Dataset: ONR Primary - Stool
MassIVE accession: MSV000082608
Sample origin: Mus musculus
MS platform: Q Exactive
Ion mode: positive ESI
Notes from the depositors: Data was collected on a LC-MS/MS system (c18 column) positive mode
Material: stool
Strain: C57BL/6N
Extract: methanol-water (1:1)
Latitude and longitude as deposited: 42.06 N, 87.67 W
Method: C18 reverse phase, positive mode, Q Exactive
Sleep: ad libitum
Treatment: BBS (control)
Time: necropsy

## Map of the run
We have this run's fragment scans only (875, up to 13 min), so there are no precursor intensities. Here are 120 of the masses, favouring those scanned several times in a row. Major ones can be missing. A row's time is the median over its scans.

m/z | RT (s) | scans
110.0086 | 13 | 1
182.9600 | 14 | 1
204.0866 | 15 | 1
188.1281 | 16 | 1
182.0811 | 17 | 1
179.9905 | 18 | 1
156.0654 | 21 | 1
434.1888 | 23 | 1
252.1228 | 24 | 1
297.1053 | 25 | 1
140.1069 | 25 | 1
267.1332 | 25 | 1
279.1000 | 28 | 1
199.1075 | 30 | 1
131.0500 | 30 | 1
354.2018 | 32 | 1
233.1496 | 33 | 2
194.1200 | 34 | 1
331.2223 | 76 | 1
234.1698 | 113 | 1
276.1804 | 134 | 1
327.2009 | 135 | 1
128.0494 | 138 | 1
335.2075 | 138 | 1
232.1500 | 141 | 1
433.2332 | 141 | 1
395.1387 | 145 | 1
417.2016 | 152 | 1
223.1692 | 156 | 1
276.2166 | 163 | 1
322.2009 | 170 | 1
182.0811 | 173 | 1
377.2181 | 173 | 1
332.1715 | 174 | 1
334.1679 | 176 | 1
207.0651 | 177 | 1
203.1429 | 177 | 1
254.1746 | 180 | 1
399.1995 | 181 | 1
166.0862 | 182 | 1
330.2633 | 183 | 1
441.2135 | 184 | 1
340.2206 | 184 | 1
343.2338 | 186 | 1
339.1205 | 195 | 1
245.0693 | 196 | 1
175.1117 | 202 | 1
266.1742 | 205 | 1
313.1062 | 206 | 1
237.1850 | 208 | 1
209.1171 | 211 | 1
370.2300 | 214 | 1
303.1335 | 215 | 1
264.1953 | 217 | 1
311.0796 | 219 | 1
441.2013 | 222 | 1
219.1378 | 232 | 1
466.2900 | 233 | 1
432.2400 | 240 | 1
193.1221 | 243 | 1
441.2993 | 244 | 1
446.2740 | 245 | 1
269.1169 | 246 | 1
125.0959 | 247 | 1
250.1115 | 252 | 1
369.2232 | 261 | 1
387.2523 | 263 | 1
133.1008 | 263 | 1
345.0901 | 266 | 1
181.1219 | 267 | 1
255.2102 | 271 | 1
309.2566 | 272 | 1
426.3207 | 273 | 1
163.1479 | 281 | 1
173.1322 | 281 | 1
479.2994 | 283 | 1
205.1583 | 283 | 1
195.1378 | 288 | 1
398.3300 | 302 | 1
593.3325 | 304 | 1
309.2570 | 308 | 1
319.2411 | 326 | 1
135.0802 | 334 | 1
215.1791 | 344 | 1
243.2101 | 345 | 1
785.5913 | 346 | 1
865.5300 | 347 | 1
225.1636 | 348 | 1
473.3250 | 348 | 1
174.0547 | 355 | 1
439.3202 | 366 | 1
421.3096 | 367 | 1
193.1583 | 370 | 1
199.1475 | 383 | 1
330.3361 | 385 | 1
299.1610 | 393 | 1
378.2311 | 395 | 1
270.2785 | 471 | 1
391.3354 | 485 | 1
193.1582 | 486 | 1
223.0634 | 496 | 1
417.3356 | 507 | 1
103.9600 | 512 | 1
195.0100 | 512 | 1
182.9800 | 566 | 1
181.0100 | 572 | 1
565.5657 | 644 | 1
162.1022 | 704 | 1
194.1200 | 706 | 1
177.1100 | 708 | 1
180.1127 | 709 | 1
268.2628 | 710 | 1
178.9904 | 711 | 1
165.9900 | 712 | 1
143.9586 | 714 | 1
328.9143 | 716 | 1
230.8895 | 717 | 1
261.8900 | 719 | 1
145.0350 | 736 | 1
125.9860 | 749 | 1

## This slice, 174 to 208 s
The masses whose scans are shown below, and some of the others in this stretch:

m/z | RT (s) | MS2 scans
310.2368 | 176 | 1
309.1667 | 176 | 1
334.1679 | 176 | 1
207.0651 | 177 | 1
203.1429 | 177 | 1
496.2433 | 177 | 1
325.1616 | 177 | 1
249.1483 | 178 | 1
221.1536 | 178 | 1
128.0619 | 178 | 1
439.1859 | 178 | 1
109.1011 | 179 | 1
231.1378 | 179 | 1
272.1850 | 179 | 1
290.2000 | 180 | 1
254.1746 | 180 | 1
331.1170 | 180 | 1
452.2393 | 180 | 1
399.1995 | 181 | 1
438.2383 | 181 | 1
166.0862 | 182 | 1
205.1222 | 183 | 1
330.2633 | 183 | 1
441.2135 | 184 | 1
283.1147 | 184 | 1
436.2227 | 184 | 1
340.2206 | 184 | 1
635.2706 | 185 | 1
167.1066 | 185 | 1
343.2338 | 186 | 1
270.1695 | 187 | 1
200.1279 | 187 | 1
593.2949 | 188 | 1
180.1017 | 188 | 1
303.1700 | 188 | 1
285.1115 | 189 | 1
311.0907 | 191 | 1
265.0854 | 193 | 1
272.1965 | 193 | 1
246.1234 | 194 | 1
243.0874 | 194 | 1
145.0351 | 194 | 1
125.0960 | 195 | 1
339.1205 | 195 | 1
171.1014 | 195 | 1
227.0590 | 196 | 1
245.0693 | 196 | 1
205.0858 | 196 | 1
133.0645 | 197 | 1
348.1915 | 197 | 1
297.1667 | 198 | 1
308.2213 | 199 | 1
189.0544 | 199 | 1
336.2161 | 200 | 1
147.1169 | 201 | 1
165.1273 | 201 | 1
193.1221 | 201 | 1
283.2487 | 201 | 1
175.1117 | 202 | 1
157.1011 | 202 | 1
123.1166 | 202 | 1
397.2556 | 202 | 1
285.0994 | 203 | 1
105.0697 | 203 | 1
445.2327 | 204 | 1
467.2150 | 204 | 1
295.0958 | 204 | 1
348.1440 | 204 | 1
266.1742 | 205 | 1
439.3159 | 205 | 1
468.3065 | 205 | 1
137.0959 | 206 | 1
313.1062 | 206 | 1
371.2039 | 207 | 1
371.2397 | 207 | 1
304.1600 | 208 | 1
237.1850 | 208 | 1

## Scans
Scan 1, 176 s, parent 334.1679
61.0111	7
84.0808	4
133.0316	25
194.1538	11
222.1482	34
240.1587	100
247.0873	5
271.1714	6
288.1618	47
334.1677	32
Ion C15H28NO5S+, likely [M+H]+ of C15H27NO5S; structure open. Class: Carboxylic acids and derivatives.
Peak assignments:
334.1677 C15H28NO5S+ (precursor)
288.1618 C14H26NO3S+ (CH2O2 lost)
240.1587 C13H22NO3+ (C2H6O2S lost)
222.1482 C13H20NO2+
194.1538 C12H20NO+ (C3H8O4S lost)
133.0316 C5H9O2S+
84.0808 C5H10N+
61.0111 C2H5S+
Candidates for C15H27NO5S [M+H]+, with the chance of each:
CSCCC(NC(=O)CCCCCCCCC(=O)O)C(=O)O (in silico): 0.20
not listed: 0.80

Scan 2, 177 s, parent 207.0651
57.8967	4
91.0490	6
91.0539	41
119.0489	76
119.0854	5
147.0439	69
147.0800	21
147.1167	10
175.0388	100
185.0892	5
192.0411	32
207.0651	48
Neutral formula C11H12O5 ([M+H-H2O]+); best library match Sinapic acid, SMILES COc1cc(C=CC(=O)O)cc(OC)c1O. Stereochemistry is not determined. (Cinnamic acids and derivatives).
Peak assignments:
207.0651 C11H11O4+ (precursor)
192.0411 C10H8O4+•
175.0388 C10H7O3+ (CH4O lost)
147.0439 C9H7O2+ coumaroyl acylium
119.0489 C8H7O+ (C3H4O3 lost)
91.0539 C7H7+ benzyl/tropylium

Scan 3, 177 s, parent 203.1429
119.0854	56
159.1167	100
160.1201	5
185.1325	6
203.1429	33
The ion is C14H19O+. Possibly formed in the source.
Peak assignments:
203.1429 C14H19O+ (precursor)
185.1325 C14H17+ (H2O lost)
159.1167 C12H15+ (C2H4O lost)
119.0854 C9H11+ (C5H8O lost)

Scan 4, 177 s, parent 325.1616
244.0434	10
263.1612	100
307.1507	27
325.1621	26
Ion C15H26NaO6+, likely [M+Na]+ of C15H26O6; structure open.
Peak assignments:
325.1621 C15H26NaO6+ (precursor)
307.1507 C15H24NaO5+ (H2O lost)
263.1612 C14H24NaO3+ (CH2O3 lost)

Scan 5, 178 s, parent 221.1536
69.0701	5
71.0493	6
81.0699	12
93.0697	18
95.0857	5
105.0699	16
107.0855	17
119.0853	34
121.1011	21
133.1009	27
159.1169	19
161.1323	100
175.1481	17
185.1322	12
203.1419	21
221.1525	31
Ion C14H21O2+, likely [M+H]+ of C14H20O2; structure open.
Peak assignments:
221.1525 C14H21O2+ (precursor)
203.1419 C14H19O+ (H2O lost)
185.1322 C14H17+ (2 H2O lost)
175.1481 C13H19+ (CH2O2 lost)
161.1323 C12H17+ (C2H4O2 lost)
159.1169 C12H15+ (C2H6O2 lost)
133.1009 C10H13+ (C4H8O2 lost)
121.1011 C9H13+ (C5H8O2 lost)
119.0853 C9H11+ (C5H10O2 lost)
107.0855 C8H11+ (C6H10O2 lost)
105.0699 C8H9+ (C6H12O2 lost)
95.0857 C7H11+ (C7H10O2 lost)
93.0697 C7H9+ (C7H12O2 lost)
81.0699 C6H9+ (C8H12O2 lost)
71.0493 C4H7O+ (C10H14O lost)
69.0701 C5H9+ (C9H12O2 lost)

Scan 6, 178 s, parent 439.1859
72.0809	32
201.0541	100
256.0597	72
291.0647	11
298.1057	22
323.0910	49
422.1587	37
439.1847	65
Tentative composition C24H27N2O6+.
Peak assignments:
439.1847 C24H27N2O6+ (precursor)
422.1587 C24H24NO6+ (NH3 lost)
323.0910 C19H15O5+ (C5H12N2O lost)
298.1057 C17H16NO4+ (C7H11NO2 lost)
291.0647 C18H11O4+ (C6H16N2O2 lost)
256.0597 C14H10NO4+ (C10H17NO2 lost)
201.0541 C12H9O3+
72.0809 C4H10N+

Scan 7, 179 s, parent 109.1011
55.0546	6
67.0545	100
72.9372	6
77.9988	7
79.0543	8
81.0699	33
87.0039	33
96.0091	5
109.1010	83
The ion is C8H13+.
Peak assignments:
109.1010 C8H13+ (precursor)
81.0699 C6H9+ (C2H4 lost)
79.0543 C6H7+ (C2H6 lost)
67.0545 C5H7+ (C3H6 lost)
55.0546 C4H7+ (C4H6 lost)

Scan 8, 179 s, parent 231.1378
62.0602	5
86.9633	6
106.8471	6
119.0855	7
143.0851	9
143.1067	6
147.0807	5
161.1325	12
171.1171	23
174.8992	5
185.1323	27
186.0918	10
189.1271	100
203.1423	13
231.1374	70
The ion is C15H19O2+.
Peak assignments:
231.1374 C15H19O2+ (precursor)
203.1423 C14H19O+ (CO lost)
189.1271 C13H17O+ (C2H2O lost)
185.1323 C14H17+ (CH2O2 lost)
171.1171 C13H15+ (C2H4O2 lost)
161.1325 C12H17+ (C3H2O2 lost)
147.0807 C10H11O+ (C5H8O lost)
143.1067 C8H15O2+ (C7H4 lost)
143.0851 C11H11+ (C4H8O2 lost)
119.0855 C9H11+ (C6H8O2 lost)

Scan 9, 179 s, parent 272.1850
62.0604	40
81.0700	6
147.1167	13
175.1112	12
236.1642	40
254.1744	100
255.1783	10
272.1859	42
The ion is C14H26NO4+.
Peak assignments:
272.1859 C14H26NO4+ (precursor)
254.1744 C14H24NO3+ (H2O lost)
236.1642 C14H22NO2+ (2 H2O lost)
175.1112 C12H15O+
147.1167 C11H15+
81.0700 C6H9+ (C8H17NO4 lost)
62.0604 C2H8NO+

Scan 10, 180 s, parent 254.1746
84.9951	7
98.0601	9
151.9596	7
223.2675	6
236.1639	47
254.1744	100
The ion is C14H24NO3+.
Peak assignments:
254.1744 C14H24NO3+ (precursor)
236.1639 C14H22NO2+ (H2O lost)
98.0601 C5H8NO+ (C9H16O2 lost)

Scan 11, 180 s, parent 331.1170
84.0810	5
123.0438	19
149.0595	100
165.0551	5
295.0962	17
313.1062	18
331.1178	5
Ion C18H19O6+, likely [M+H]+ of C18H18O6; structure open.
Peak assignments:
331.1178 C18H19O6+ (precursor)
313.1062 C18H17O5+ (H2O lost)
295.0962 C18H15O4+ (2 H2O lost)
165.0551 C9H9O3+ (C9H10O3 lost)
149.0595 C9H9O2+ (C9H10O4 lost)
123.0438 C7H7O2+
Candidates for C18H18O6 [M+H]+, with the chance of each:
3,4-bis[(3,4-dihydroxyphenyl)methyl]oxolan-2-one, O=C1OCC(Cc2ccc(O)c(O)c2)C1Cc1ccc(O)c(O)c1: 0.13
O=C1OCC(Cc2cc(O)cc(O)c2)C1Cc1cc(O)cc(O)c1 (in silico): 0.06
not listed: 0.81

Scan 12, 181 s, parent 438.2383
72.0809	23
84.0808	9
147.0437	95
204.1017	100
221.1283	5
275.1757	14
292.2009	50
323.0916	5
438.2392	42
Formula C25H31N3O4, ion [M+H]+. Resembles Dicoumaroyl Spermidine (O=C(C=Cc1ccc(O)cc1)NCCCCNCCCNC(=O)C=Cc1ccc(O)cc1) but not peak for peak; possibly an isomer.
Peak assignments:
438.2392 C25H32N3O4+ (precursor)
292.2009 C16H26N3O2+ (C9H6O2 lost)
275.1757 C16H23N2O2+ (C9H9NO2 lost)
221.1283 C12H17N2O2+
204.1017 C12H14NO2+
147.0437 C9H7O2+
72.0809 C4H10N+

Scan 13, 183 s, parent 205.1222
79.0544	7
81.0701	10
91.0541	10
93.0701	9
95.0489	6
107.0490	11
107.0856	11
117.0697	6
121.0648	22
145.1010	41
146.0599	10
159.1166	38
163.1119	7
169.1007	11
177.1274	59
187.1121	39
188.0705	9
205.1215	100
The ion is C13H17O2+.
Peak assignments:
205.1215 C13H17O2+ (precursor)
187.1121 C13H15O+ (H2O lost)
177.1274 C12H17O+ (CO lost)
169.1007 C13H13+ (2 H2O lost)
163.1119 C11H15O+ (C2H2O lost)
159.1166 C12H15+ (CH2O2 lost)
145.1010 C11H13+ (C2H4O2 lost)
121.0648 C8H9O+ (C5H8O lost)
117.0697 C9H9+ (C4H8O2 lost)
107.0856 C8H11+ (C5H6O2 lost)
107.0490 C7H7O+ (C6H10O lost)
95.0489 C6H7O+ (C7H10O lost)
93.0701 C7H9+ (C6H8O2 lost)
91.0541 C7H7+ (C6H10O2 lost)
81.0701 C6H9+ (C7H8O2 lost)
79.0544 C6H7+ (C7H10O2 lost)

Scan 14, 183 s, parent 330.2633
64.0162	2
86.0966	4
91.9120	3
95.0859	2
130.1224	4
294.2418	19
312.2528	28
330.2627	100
Ion C18H36NO4+, likely [M+H]+ of C18H35NO4; structure open.
Peak assignments:
330.2627 C18H36NO4+ (precursor)
312.2528 C18H34NO3+ (H2O lost)
294.2418 C18H32NO2+ (2 H2O lost)
130.1224 C7H16NO+
95.0859 C7H11+
86.0966 C5H12N+

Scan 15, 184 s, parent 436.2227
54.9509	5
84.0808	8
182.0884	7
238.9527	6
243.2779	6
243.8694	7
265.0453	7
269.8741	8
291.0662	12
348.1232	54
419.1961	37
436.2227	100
Ion C25H30N3O4+, likely [M+H]+ of C25H29N3O4; structure open.
Peak assignments:
436.2227 C25H30N3O4+ (precursor)
419.1961 C25H27N2O4+ (NH3 lost)
348.1232 C21H18NO4+ (C4H12N2 lost)
291.0662 C18H11O4+ (C7H19N3 lost)
84.0808 C5H10N+
Candidates for C25H29N3O4 [M+H]+, with the chance of each:
Cadabicine, O=C1C=Cc2ccc(O)c(c2)Oc2ccc(cc2)C=CC(=O)NCCCNCCCCN1: 0.22
O=C1C=Cc2ccc(cc2)Oc2cc(ccc2O)C=CC(=O)NCCCNCCCCN1 (in silico): 0.06
not listed: 0.72

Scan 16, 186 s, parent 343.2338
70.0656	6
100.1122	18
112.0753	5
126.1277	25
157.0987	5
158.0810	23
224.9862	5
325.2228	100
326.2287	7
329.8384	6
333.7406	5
Level 4: C16H30N4O4 | [M+H]+.
Peak assignments:
325.2228 C16H29N4O3+ (H2O lost)
158.0810 C7H12NO3+ (C9H19N3O lost)
126.1277 C8H16N+
112.0753 C6H10NO+
100.1122 C6H14N+
70.0656 C4H8N+

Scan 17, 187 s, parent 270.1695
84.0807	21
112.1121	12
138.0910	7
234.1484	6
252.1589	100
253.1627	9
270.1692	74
The ion is C14H24NO4+.
Peak assignments:
270.1692 C14H24NO4+ (precursor)
252.1589 C14H22NO3+ (H2O lost)
234.1484 C14H20NO2+ (2 H2O lost)
138.0910 C8H12NO+ (C6H12O3 lost)
112.1121 C7H14N+ (C7H10O4 lost)
84.0807 C5H10N+ (C9H14O4 lost)
Candidates for C14H23NO4 [M+H]+, with the chance of each:
O=C(O)CCCCCCCC(=O)C=CC=NCCO: 0.14
CCCCCCCC(O)=C1C(=O)C(CCO)N=C1O (in silico): 0.03
not listed: 0.83

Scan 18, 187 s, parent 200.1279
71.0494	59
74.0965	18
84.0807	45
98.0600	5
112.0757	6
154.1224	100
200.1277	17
The ion is C10H18NO3+.
Peak assignments:
200.1277 C10H18NO3+ (precursor)
154.1224 C9H16NO+ (CH2O2 lost)
112.0757 C6H10NO+ (C4H8O2 lost)
98.0600 C5H8NO+ (C5H10O2 lost)
84.0807 C5H10N+ (C5H8O3 lost)
74.0965 C4H12N+ (C6H6O3 lost)
71.0494 C4H7O+ (C6H11NO2 lost)
Candidates for C10H17NO3 [M+H]+, with the chance of each:
CC(C)CC1=NC(C)(C(C)O)OC1=O: 0.15
not listed: 0.85

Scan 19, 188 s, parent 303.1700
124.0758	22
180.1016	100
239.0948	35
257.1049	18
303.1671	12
Tentative composition C17H23N2O3+.
Peak assignments:
303.1671 C17H23N2O3+ (precursor)
257.1049 C15H15NO3+•
239.0948 C15H13NO2+•
180.1016 C10H14NO2+ (C7H9NO lost)
124.0758 C7H10NO+ (C10H13NO2 lost)

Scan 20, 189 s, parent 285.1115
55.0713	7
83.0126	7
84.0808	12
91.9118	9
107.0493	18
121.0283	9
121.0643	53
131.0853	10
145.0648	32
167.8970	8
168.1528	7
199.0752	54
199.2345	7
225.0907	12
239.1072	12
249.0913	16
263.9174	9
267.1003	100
Best formula C17H16O4 as [M+H]+; not identified further.
Peak assignments:
267.1003 C17H15O3+ (H2O lost)
249.0913 C17H13O2+ (2 H2O lost)
239.1072 C16H15O2+ (CH2O2 lost)
225.0907 C15H13O2+ (C2H4O2 lost)
199.0752 C13H11O2+ (C4H6O2 lost)
145.0648 C10H9O+ (C7H8O3 lost)
131.0853 C10H11+ (C7H6O4 lost)
121.0643 C8H9O+ (C9H8O3 lost)
121.0283 C7H5O2+ (C10H12O2 lost)
107.0493 C7H7O+ (C10H10O3 lost)
83.0126 C4H3O2+

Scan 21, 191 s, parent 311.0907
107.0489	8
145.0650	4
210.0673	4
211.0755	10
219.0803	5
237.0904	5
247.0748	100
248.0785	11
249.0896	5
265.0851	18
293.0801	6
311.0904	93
Ion C18H15O5+, likely [M+H]+ of C18H14O5; structure open.
Peak assignments:
311.0904 C18H15O5+ (precursor)
293.0801 C18H13O4+ (H2O lost)
265.0851 C17H13O3+ (CH2O2 lost)
249.0896 C17H13O2+ (CH2O3 lost)
247.0748 C17H11O2+ (CH2O2 + H2O lost)
237.0904 C16H13O2+ (C2H2O3 lost)
219.0803 C16H11O+ (C2H4O4 lost)
211.0755 C14H11O2+ (C4H4O3 lost)
145.0650 C10H9O+ (C8H6O4 lost)
107.0489 C7H7O+

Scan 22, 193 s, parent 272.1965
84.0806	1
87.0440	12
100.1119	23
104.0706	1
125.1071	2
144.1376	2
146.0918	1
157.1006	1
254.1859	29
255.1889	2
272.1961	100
Tentative composition C13H26N3O3+.
Peak assignments:
272.1961 C13H26N3O3+ (precursor)
254.1859 C13H24N3O2+ (H2O lost)
157.1006 C12H13+
146.0918 C5H12N3O2+ (C8H14O lost)
144.1376 C8H18NO+ (C5H8N2O2 lost)
125.1071 C7H13N2+ (C6H13NO3 lost)
104.0706 C4H10NO2+ (C9H16N2O lost)
100.1119 C6H14N+ (C7H12N2O3 lost)
87.0440 C4H7O2+ (C9H19N3O lost)
84.0806 C5H10N+ (C8H16N2O3 lost)

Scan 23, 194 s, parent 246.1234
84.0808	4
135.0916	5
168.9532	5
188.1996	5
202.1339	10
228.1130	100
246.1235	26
Ion C13H16N3O2+, likely [M+H]+ of C13H15N3O2; structure open.
Peak assignments:
246.1235 C13H16N3O2+ (precursor)
228.1130 C13H14N3O+ (H2O lost)
202.1339 C12H16N3+ (CO2 lost)
135.0916 C8H11N2+ (C5H5NO2 lost)
84.0808 C5H10N+ (C8H6N2O2 lost)

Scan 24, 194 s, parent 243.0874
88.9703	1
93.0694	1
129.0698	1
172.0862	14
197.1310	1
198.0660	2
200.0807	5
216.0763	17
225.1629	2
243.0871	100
C12H10N4O2, seen as [M+H]+; assigned to lumichrome, Cc1cc2nc3[nH]c(=O)[nH]c(=O)c3nc2cc1C. Class: Pteridines and derivatives.
Peak assignments:
243.0871 C12H11N4O2+ (precursor)
216.0763 C11H10N3O2+ (HCN lost)
200.0807 C11H10N3O+ (HNCO lost)
198.0660 C11H8N3O+ (CH3NO lost)
172.0862 C10H10N3+ (C2HNO2 lost)
129.0698 C10H9+ (C2H2N4O2 lost)
Candidates for C12H10N4O2 [M+H]+, with the chance of each:
lumichrome, Cc1cc2nc3[nH]c(=O)[nH]c(=O)c3nc2cc1C: 0.93
not listed: 0.07

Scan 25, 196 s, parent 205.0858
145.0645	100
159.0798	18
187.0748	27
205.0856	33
The ion is C12H13O3+.
Peak assignments:
205.0856 C12H13O3+ (precursor)
187.0748 C12H11O2+ (H2O lost)
159.0798 C11H11O+ (CH2O2 lost)
145.0645 C10H9O+ (C2H4O2 lost)

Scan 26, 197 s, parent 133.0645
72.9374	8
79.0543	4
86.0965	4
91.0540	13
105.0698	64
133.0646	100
The ion is C9H9O+.
Peak assignments:
133.0646 C9H9O+ (precursor)
105.0698 C8H9+ (CO lost)
91.0540 C7H7+ (C2H2O lost)
79.0543 C6H7+ (C3H2O lost)

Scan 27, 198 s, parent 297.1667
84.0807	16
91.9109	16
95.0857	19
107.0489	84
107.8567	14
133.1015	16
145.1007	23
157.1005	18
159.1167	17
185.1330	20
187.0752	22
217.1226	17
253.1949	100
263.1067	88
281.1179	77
Fragments with one fitting formula: 159.1167 C12H15+, 157.1005 C12H13+, 145.1007 C11H13+, 133.1015 C10H13+, 95.0857 C7H11+, 84.0807 C5H10N+. Possible markers: 84.0807 (lysine or pipecolate immonium). No formula scored well. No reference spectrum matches.

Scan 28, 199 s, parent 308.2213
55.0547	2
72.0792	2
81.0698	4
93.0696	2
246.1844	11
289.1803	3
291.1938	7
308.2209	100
The ion is C18H30NO3+.
Peak assignments:
308.2209 C18H30NO3+ (precursor)
291.1938 C18H27O3+ (NH3 lost)
246.1844 C16H24NO+ (C2H6O2 lost)
93.0696 C7H9+
81.0698 C6H9+
55.0547 C4H7+

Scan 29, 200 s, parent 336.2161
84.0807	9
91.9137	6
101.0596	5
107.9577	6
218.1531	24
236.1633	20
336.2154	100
The ion is C19H30NO4+.
Peak assignments:
336.2154 C19H30NO4+ (precursor)
236.1633 C14H22NO2+ (C5H8O2 lost)
218.1531 C14H20NO+ (C5H10O3 lost)
101.0596 C5H9O2+
84.0807 C5H10N+

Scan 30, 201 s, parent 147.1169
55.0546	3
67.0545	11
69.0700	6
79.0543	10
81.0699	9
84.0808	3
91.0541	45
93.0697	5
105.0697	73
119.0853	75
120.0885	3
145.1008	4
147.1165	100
The ion is C11H15+.
Peak assignments:
147.1165 C11H15+ (precursor)
119.0853 C9H11+ (C2H4 lost)
105.0697 C8H9+ (C3H6 lost)
93.0697 C7H9+ (C4H6 lost)
91.0541 C7H7+ (C4H8 lost)
81.0699 C6H9+ (C5H6 lost)
79.0543 C6H7+ (C5H8 lost)
69.0700 C5H9+ (C6H6 lost)
67.0545 C5H7+ (C6H8 lost)
55.0546 C4H7+ (C7H8 lost)

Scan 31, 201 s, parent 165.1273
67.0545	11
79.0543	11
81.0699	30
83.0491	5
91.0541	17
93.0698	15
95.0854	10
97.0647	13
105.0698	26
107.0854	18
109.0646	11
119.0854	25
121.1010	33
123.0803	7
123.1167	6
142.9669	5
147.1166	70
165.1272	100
The ion is C11H17O+.
Peak assignments:
165.1272 C11H17O+ (precursor)
147.1166 C11H15+ (H2O lost)
123.1167 C9H15+ (C2H2O lost)
123.0803 C8H11O+ (C3H6 lost)
121.1010 C9H13+ (C2H4O lost)
119.0854 C9H11+ (C2H6O lost)
109.0646 C7H9O+ (C4H8 lost)
107.0854 C8H11+ (C3H6O lost)
105.0698 C8H9+ (C3H8O lost)
97.0647 C6H9O+ (C5H8 lost)
95.0854 C7H11+ (C4H6O lost)
93.0698 C7H9+ (C4H8O lost)
91.0541 C7H7+ (C4H10O lost)
83.0491 C5H7O+ (C6H10 lost)
81.0699 C6H9+ (C5H8O lost)
79.0543 C6H7+ (C5H10O lost)
67.0545 C5H7+ (C6H10O lost)

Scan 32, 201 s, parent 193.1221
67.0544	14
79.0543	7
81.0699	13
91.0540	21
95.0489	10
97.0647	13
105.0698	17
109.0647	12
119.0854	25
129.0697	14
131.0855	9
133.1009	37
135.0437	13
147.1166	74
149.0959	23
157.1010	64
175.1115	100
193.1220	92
The ion is C12H17O2+.
Peak assignments:
193.1220 C12H17O2+ (precursor)
175.1115 C12H15O+ (H2O lost)
157.1010 C12H13+ (2 H2O lost)
149.0959 C10H13O+ (C2H4O lost)
147.1166 C11H15+ (CH2O2 lost)
135.0437 C8H7O2+ (C4H10 lost)
133.1009 C10H13+ (C2H4O2 lost)
131.0855 C10H11+ (C2H6O2 lost)
129.0697 C10H9+
119.0854 C9H11+ (C3H6O2 lost)
109.0647 C7H9O+ (C5H8O lost)
105.0698 C8H9+ (C4H8O2 lost)
97.0647 C6H9O+ (C6H8O lost)
95.0489 C6H7O+ (C6H10O lost)
91.0540 C7H7+ (C5H10O2 lost)
81.0699 C6H9+ (C6H8O2 lost)
79.0543 C6H7+ (C6H10O2 lost)
67.0544 C5H7+ (C7H10O2 lost)

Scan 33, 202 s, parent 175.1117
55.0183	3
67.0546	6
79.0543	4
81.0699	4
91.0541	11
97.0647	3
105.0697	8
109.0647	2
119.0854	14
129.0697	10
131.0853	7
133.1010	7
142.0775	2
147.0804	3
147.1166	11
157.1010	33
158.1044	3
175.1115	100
The ion is C12H15O+.
Peak assignments:
175.1115 C12H15O+ (precursor)
157.1010 C12H13+ (H2O lost)
147.1166 C11H15+ (CO lost)
147.0804 C10H11O+ (C2H4 lost)
133.1010 C10H13+ (C2H2O lost)
131.0853 C10H11+ (C2H4O lost)
129.0697 C10H9+ (C2H6O lost)
119.0854 C9H11+ (C3H4O lost)
109.0647 C7H9O+ (C5H6 lost)
105.0697 C8H9+ (C4H6O lost)
97.0647 C6H9O+ (C6H6 lost)
91.0541 C7H7+ (C5H8O lost)
81.0699 C6H9+ (C6H6O lost)
79.0543 C6H7+ (C6H8O lost)
67.0546 C5H7+ (C7H8O lost)
55.0183 C3H3O+ (C9H12 lost)

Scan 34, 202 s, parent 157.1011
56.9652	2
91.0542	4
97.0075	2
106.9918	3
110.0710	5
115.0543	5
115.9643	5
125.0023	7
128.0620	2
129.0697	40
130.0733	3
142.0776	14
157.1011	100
The ion is C12H13+.
Peak assignments:
157.1011 C12H13+ (precursor)
142.0776 C11H10+•
129.0697 C10H9+ (C2H4 lost)
115.0543 C9H7+ (C3H6 lost)
91.0542 C7H7+ (C5H6 lost)

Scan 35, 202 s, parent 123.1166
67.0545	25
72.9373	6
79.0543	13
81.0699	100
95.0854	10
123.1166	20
The ion is C9H15+.
Peak assignments:
123.1166 C9H15+ (precursor)
95.0854 C7H11+ (C2H4 lost)
81.0699 C6H9+ (C3H6 lost)
79.0543 C6H7+ (C3H8 lost)
67.0545 C5H7+ (C4H8 lost)

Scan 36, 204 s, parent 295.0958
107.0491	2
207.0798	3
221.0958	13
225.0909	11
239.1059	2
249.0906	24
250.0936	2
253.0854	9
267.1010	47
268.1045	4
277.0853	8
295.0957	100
The ion is C18H15O4+.
Peak assignments:
295.0957 C18H15O4+ (precursor)
277.0853 C18H13O3+ (H2O lost)
267.1010 C17H15O3+ (CO lost)
253.0854 C16H13O3+ (C2H2O lost)
249.0906 C17H13O2+ (CH2O2 lost)
239.1059 C16H15O2+ (C2O2 lost)
225.0909 C15H13O2+ (C3H2O2 lost)
221.0958 C16H13O+ (C2H2O3 lost)
207.0798 C15H11O+ (C3H4O3 lost)
107.0491 C7H7O+ (C11H8O3 lost)

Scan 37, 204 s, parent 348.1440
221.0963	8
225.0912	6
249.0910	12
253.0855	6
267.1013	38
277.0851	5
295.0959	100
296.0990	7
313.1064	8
The ion is C18H22NO6+.
Peak assignments:
313.1064 C18H17O5+ (H2O + NH3 lost)
295.0959 C18H15O4+ (2 H2O + NH3 lost)
277.0851 C18H13O3+
267.1013 C17H15O3+
253.0855 C16H13O3+
249.0910 C17H13O2+
225.0912 C15H13O2+ (C3H9NO4 lost)
221.0963 C16H13O+

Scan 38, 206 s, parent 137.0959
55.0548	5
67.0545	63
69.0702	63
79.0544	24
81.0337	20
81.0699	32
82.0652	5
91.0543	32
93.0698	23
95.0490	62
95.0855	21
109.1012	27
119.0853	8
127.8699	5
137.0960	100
The ion is C9H13O+.
Peak assignments:
137.0960 C9H13O+ (precursor)
119.0853 C9H11+ (H2O lost)
109.1012 C8H13+ (CO lost)
95.0855 C7H11+ (C2H2O lost)
95.0490 C6H7O+ (C3H6 lost)
93.0698 C7H9+ (C2H4O lost)
91.0543 C7H7+ (C2H6O lost)
81.0699 C6H9+ (C3H4O lost)
81.0337 C5H5O+ (C4H8 lost)
79.0544 C6H7+ (C3H6O lost)
69.0702 C5H9+ (C4H4O lost)
67.0545 C5H7+ (C4H6O lost)
55.0548 C4H7+ (C5H6O lost)

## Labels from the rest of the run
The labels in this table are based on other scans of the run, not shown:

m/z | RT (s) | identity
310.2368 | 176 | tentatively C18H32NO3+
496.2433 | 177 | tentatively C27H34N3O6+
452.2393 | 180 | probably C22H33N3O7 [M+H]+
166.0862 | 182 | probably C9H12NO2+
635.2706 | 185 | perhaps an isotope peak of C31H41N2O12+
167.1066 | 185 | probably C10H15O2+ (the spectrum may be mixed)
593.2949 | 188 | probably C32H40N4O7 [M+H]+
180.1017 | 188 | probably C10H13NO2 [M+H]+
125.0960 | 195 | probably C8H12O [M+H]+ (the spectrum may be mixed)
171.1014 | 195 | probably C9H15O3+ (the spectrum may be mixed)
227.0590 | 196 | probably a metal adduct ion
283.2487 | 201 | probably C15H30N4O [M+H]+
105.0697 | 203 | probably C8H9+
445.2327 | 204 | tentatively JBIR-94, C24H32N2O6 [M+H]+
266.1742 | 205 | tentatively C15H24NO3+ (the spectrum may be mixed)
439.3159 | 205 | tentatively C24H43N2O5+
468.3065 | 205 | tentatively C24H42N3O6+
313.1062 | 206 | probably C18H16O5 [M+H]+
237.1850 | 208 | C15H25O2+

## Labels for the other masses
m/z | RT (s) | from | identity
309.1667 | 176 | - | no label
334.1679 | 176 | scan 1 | probably C15H27NO5S [M+H]+
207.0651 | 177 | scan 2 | putatively Sinapic acid, C11H12O5 [M+H-H2O]+
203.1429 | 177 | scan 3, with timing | probably [M+H-H2O]+ of the molecule that gives 221.1536 (C14H20O2)
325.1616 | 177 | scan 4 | probably C15H26O6 [M+Na]+
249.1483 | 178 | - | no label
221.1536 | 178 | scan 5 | probably C14H20O2 [M+H]+
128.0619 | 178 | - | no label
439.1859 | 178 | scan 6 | tentatively C24H27N2O6+
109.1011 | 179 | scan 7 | C8H13+
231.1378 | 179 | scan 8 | C15H19O2+
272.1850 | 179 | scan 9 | C14H26NO4+
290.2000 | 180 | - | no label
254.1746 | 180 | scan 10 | C14H24NO3+
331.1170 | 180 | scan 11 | probably C18H18O6 [M+H]+
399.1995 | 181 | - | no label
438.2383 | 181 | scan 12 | tentatively Dicoumaroyl Spermidine or an isomer, C25H31N3O4 [M+H]+
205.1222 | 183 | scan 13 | C13H17O2+
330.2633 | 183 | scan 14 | probably C18H35NO4 [M+H]+
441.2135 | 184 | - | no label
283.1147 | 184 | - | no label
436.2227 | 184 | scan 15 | probably C25H29N3O4 [M+H]+
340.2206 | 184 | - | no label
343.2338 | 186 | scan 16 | probably C16H30N4O4 [M+H]+
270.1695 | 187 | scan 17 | C14H24NO4+
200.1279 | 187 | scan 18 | C10H18NO3+
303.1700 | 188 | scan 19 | tentatively C17H23N2O3+
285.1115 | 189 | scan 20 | probably C17H16O4 [M+H]+
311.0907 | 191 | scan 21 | probably C18H14O5 [M+H]+
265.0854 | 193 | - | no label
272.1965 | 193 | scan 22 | tentatively C13H26N3O3+
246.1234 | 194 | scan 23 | probably C13H15N3O2 [M+H]+
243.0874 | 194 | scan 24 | lumichrome, C12H10N4O2 [M+H]+
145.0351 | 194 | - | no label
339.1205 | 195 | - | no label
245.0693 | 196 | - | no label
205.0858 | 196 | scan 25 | C12H13O3+
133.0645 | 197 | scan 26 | C9H9O+
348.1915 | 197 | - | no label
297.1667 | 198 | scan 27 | no label
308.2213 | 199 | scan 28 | C18H30NO3+
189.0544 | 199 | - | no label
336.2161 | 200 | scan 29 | C19H30NO4+
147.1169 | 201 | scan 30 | C11H15+
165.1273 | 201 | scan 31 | C11H17O+
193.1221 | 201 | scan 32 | C12H17O2+
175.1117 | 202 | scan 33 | C12H15O+
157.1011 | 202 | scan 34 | C12H13+
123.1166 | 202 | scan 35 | C9H15+
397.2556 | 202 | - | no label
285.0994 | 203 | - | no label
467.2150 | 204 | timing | probably [M+Na]+ of the molecule that gives 445.2327 (tentatively JBIR-94)
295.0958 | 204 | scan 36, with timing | probably [M+H-H2O]+ of the molecule that gives 313.1062 (C18H16O5)
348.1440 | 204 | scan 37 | C18H22NO6+
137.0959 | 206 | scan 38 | C9H13O+
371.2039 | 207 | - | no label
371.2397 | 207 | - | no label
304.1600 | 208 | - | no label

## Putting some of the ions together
- At 178 s, 2 masses probably come from one molecule, C14H20O2: 221.1536 [M+H]+ and 203.1429 [M+H-H2O]+.
- At 204 s, 2 masses probably come from one molecule, tentatively JBIR-94 (C24H32N2O6): 445.2327 [M+H]+ and 467.2150 [M+Na]+.
- At 206 s, 2 masses probably come from one molecule, C18H16O5: 313.1062 [M+H]+ and 295.0958 [M+H-H2O]+.